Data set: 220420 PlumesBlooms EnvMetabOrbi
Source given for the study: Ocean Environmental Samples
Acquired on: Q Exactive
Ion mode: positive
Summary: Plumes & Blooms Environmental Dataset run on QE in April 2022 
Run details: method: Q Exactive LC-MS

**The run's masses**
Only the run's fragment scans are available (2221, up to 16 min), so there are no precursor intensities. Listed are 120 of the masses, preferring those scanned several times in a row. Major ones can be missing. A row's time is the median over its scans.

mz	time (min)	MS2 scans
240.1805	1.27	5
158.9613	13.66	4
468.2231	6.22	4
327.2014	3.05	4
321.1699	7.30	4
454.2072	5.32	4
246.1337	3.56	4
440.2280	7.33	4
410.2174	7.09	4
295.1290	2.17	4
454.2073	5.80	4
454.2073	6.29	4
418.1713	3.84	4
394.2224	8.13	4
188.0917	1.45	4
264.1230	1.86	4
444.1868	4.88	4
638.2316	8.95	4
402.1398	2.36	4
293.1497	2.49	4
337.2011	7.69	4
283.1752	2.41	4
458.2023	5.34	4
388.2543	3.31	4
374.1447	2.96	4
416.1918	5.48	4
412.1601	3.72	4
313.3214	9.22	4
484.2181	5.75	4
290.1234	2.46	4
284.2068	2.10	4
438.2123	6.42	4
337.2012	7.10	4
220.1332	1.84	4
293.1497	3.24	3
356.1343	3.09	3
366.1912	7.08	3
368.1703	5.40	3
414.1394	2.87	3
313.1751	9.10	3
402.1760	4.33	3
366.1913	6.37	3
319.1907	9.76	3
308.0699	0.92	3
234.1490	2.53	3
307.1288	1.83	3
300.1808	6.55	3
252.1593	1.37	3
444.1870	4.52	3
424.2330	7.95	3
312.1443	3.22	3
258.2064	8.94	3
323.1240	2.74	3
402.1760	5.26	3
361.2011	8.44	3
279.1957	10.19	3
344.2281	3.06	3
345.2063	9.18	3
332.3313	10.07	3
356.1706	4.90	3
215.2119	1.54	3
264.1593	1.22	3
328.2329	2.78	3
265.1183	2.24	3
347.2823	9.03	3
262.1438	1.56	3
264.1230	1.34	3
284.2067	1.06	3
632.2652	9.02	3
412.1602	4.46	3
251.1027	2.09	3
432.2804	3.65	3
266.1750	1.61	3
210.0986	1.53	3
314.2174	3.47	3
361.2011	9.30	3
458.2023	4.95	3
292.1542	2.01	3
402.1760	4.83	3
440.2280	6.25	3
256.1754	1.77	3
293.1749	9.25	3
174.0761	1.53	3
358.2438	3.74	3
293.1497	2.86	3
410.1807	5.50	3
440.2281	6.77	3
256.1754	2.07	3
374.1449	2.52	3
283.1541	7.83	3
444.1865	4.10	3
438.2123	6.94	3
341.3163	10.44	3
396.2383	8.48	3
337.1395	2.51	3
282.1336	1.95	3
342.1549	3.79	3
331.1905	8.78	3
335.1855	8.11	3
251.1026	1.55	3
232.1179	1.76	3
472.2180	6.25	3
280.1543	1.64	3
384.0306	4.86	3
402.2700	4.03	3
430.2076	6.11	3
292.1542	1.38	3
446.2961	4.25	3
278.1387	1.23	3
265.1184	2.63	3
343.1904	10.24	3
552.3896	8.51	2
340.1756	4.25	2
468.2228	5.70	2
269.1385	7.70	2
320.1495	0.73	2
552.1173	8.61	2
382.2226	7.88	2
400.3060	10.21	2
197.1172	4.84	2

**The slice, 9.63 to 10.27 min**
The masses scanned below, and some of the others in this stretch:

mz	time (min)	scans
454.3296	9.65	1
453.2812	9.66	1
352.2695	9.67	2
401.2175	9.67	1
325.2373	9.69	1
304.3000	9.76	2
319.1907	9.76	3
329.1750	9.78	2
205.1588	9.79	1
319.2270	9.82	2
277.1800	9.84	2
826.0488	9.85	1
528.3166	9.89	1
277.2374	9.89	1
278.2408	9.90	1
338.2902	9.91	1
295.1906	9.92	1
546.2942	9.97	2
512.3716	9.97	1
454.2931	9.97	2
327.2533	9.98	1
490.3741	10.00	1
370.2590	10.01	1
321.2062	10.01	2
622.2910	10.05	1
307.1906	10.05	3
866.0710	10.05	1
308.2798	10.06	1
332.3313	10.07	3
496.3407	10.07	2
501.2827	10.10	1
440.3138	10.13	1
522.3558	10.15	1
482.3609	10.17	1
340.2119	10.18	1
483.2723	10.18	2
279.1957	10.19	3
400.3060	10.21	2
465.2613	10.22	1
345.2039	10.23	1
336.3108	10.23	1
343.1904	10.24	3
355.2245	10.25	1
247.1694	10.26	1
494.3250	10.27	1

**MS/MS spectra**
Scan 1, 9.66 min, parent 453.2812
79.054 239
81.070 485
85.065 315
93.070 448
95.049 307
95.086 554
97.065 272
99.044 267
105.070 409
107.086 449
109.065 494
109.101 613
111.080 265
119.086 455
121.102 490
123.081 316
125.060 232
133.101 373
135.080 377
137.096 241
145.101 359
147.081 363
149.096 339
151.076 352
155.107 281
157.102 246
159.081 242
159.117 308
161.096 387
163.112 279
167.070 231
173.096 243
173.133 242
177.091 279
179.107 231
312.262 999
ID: Neutral losses: C2H8NO4P to 312.262. Low-mass fragments fit 119.086 C9H11+, 109.101 C8H13+, 109.065 C7H9O+, 95.086 C7H11+, 81.070 C6H9+.

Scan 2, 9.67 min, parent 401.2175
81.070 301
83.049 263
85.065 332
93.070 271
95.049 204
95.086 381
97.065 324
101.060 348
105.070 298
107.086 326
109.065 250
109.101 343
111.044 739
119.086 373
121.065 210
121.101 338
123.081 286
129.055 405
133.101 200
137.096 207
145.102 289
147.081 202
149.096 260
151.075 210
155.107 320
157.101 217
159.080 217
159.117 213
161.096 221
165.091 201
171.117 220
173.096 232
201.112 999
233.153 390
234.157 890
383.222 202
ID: Possibly a dimer of the ion at 201.112. Low-mass fragments fit 129.055 C6H9O3+, 119.086 C9H11+, 111.044 C6H7O2+, 101.060 C5H9O2+, 95.086 C7H11+.

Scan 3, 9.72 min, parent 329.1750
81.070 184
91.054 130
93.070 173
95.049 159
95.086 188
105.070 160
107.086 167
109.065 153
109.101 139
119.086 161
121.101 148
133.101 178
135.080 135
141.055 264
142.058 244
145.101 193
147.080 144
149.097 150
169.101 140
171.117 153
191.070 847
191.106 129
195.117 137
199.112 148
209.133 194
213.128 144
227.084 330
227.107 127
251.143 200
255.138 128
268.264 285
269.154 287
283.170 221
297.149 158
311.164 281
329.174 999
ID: Peaks explained: 311.164 C20H23O3+, 269.154 C18H21O2+, 191.070 C11H11O3+. Ion formula C20H25O4+; adduct and structure open.

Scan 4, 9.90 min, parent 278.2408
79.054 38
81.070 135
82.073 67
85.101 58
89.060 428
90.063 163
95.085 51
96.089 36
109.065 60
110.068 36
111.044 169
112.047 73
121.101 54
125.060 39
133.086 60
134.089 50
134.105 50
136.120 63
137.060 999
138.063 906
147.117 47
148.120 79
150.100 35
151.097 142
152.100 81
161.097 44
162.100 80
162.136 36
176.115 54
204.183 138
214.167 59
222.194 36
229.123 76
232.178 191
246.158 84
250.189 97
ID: Best ion formula, uncertain: C15H33O4+. The selected precursor is its M+1 isotope peak.

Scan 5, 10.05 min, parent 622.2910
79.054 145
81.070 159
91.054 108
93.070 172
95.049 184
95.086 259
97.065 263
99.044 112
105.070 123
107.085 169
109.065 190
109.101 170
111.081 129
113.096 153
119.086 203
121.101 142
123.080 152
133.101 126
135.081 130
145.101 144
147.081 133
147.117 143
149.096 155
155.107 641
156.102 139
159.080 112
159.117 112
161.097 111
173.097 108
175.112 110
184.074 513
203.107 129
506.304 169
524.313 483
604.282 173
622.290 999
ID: Neutral losses: H2O to 604.282, H3PO4 to 524.313. Low-mass fragments fit 155.107 C9H15O2+, 119.086 C9H11+, 109.065 C7H9O+, 97.065 C6H9O+, 95.086 C7H11+. Candidate ion formulas, none certain: C33H46NNaO7P+, score 0.20; C35H45NO7P+, score 0.14.

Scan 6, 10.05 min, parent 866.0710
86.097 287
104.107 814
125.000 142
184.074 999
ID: Low-mass fragments fit 104.107 C5H14NO+, 86.097 C5H12N+.

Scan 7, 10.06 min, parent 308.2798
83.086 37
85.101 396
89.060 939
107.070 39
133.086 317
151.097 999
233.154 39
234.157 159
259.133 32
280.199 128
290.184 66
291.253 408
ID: Neutral losses: NH3 to 291.253. Assigned ions: 291.253 C16H35O4+, 151.097 C6H15O4+, 85.101 C6H13+. Tentatively 2-[2-(2-decoxyethoxy)ethoxy]ethanol, CCCCCCCCCCOCCOCCOCCO or a related isomer (C16H34O4, [M+NH4]+).

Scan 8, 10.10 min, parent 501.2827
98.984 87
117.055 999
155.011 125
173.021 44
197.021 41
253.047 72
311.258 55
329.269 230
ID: Fragment formulas: 329.269 C19H37O4+, 311.258 C19H35O3+, 253.047 C8H14O7P+, 155.011 C3H8O5P+, 117.055 C5H9O3+, 98.984 H4O4P+. A weak lead: LPG 16:0;O, C22H45O10P, [M+H]+.

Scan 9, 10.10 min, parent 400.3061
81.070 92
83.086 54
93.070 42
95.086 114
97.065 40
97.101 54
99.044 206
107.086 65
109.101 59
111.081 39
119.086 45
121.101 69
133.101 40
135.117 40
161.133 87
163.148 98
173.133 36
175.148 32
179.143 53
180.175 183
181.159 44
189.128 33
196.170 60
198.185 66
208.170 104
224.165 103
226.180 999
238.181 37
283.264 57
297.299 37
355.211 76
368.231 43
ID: Fragments: 226.180 C13H24NO2+, 224.165 C13H22NO2+, 208.170 C13H22NO+, 180.175 C12H22N+, 99.044 C5H7O2+, 95.086 C7H11+. Best ion formula, uncertain: C22H42NO5+.

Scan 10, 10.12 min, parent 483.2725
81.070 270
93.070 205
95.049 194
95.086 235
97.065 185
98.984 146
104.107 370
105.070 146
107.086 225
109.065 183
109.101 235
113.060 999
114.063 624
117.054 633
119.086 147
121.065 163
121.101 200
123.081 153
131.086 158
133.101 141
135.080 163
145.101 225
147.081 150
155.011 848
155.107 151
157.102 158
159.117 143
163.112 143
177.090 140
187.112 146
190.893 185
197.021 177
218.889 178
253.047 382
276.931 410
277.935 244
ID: A weak lead: LPG 16:1, C22H43O9P, [M+H]+. This scan alone may not settle the call.

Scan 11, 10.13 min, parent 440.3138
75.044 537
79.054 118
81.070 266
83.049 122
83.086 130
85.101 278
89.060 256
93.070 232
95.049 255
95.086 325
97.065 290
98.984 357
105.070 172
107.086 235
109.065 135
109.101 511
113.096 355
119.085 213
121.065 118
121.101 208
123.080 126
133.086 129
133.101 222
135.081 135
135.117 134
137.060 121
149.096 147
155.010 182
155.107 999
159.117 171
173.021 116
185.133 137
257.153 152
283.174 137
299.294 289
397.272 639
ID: Neutral losses: C2H8NO4P to 299.294. Candidate ion formulas, none certain: C21H47NO6P+, score 0.75. The first would be C21H46NO6P as [M+H]+. If C21H47NO6P+: peaks explained: 397.272 C19H42O6P+, 155.107 C9H15O2+, 109.101 C8H13+, 75.044 C3H7O2+.

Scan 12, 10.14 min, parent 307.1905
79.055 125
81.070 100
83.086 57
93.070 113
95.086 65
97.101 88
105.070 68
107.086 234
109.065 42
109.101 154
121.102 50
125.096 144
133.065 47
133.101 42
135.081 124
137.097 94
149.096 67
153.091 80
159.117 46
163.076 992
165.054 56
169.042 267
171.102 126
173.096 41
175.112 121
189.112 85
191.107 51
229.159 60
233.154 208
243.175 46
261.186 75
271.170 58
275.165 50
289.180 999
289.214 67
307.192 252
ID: Neutral losses: H2O to 289.180. Assigned ions: 289.180 C18H25O3+, 233.154 C15H21O2+, 163.076 C10H11O2+, 107.086 C8H11+. A weak lead: FA 18:5;O2, C18H26O4, [M+H]+.

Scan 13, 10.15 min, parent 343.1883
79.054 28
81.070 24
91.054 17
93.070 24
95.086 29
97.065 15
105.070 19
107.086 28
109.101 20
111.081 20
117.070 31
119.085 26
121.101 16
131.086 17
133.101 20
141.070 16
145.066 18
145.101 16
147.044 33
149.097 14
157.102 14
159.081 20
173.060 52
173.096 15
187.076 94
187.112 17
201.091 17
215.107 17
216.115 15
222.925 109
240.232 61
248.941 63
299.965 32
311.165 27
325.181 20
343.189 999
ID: Ion formula C19H28NaO4+; adduct and structure open. Another ion of the same compound would help confirm this.

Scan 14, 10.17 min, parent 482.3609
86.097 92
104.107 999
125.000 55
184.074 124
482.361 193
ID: Fragments: 184.074 C5H15NO4P+, 104.107 C5H14NO+. Probably LPC O-16:0, C24H52NO6P, as [M+H]+.

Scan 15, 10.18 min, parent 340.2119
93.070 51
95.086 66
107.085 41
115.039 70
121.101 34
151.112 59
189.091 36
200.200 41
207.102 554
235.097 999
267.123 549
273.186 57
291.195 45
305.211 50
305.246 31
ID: Assigned product ions: 267.123 C14H19O5+, 207.102 C12H15O3+. Best ion formula, uncertain: C18H30NO5+.

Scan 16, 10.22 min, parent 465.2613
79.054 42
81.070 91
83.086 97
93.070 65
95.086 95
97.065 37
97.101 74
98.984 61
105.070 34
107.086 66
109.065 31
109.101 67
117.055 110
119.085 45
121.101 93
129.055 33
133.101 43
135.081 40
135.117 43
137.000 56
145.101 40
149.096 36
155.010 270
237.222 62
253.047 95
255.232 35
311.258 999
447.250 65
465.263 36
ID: Fragment formulas: 311.258 C19H35O3+, 155.010 C3H8O5P+, 117.055 C5H9O3+. Best ion formula, uncertain: C22H42O8P+.

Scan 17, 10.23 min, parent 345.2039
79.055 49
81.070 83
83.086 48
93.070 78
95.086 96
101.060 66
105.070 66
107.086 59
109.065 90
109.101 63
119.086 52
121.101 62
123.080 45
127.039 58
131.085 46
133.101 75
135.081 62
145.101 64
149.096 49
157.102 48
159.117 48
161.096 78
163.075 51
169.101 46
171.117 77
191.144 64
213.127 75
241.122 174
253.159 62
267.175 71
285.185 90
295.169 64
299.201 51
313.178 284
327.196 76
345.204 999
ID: Neutral losses: CH4O to 313.178. Fragments: 241.122 C16H17O2+, 95.086 C7H11+. Best ion formula, uncertain: C21H29O4+.

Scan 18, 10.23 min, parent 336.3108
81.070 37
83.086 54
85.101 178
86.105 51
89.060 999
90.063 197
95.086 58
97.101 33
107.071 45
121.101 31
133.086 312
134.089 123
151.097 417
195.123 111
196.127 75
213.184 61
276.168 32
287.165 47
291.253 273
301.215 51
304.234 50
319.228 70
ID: Neutral losses: C2H7N to 291.253. Peaks explained: 291.253 C16H35O4+, 151.097 C6H15O4+, 95.086 C7H11+, 85.101 C6H13+. Likely Triethylene Glycol Monododecyl Ether, CCCCCCCCCCCCOCCOCCOCCO or a close isomer (C18H38O4, [M+NH4]+).
Candidates for C18H38O4 [M+NH4]+, with the chance of each:
Triethylene Glycol Monododecyl Ether, CCCCCCCCCCCCOCCOCCOCCO: 0.44
other: 0.56

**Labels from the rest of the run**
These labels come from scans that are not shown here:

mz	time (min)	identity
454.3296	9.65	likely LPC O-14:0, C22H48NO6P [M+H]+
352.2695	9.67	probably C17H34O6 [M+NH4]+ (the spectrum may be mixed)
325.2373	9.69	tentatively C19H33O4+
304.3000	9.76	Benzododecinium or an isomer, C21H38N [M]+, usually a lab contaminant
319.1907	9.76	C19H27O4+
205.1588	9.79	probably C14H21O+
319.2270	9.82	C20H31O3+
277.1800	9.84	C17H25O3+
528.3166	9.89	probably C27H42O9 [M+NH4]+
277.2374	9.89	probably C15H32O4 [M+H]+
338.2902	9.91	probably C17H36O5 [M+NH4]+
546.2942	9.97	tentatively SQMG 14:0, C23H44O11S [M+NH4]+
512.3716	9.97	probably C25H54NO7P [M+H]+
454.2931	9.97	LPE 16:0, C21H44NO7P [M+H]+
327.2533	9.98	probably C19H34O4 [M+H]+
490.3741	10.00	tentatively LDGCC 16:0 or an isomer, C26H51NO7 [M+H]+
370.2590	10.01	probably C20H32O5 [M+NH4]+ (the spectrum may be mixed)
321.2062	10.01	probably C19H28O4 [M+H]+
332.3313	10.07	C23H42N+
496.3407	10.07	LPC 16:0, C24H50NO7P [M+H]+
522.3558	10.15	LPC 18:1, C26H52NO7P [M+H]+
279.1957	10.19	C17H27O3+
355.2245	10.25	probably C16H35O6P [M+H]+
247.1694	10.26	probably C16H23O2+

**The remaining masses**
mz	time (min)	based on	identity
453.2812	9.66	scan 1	not assigned
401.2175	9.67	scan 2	not assigned
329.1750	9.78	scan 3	C20H25O4+
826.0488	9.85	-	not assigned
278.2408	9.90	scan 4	perhaps an isotope peak of C15H33O4+
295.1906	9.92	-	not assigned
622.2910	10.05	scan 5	not assigned
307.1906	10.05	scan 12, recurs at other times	tentatively FA 18:5;O2, C18H26O4 [M+H]+ (perhaps background, or a peak's tail)
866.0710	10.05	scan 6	not assigned
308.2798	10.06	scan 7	tentatively 2-[2-(2-decoxyethoxy)ethoxy]ethanol or an isomer, C16H34O4 [M+NH4]+, usually a lab contaminant
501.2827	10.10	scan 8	tentatively LPG 16:0;O, C22H45O10P [M+H]+
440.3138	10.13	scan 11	not assigned
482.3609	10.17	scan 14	likely LPC O-16:0, C24H52NO6P [M+H]+
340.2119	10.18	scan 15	tentatively C18H30NO5+
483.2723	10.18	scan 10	tentatively LPG 16:1, C22H43O9P [M+H]+
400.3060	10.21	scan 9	tentatively C22H42NO5+
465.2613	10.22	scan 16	tentatively C22H42O8P+
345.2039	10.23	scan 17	tentatively C21H29O4+
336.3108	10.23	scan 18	likely Triethylene Glycol Monododecyl Ether or an isomer, C18H38O4 [M+NH4]+, usually a lab contaminant
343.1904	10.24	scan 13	probably C19H28NaO4+
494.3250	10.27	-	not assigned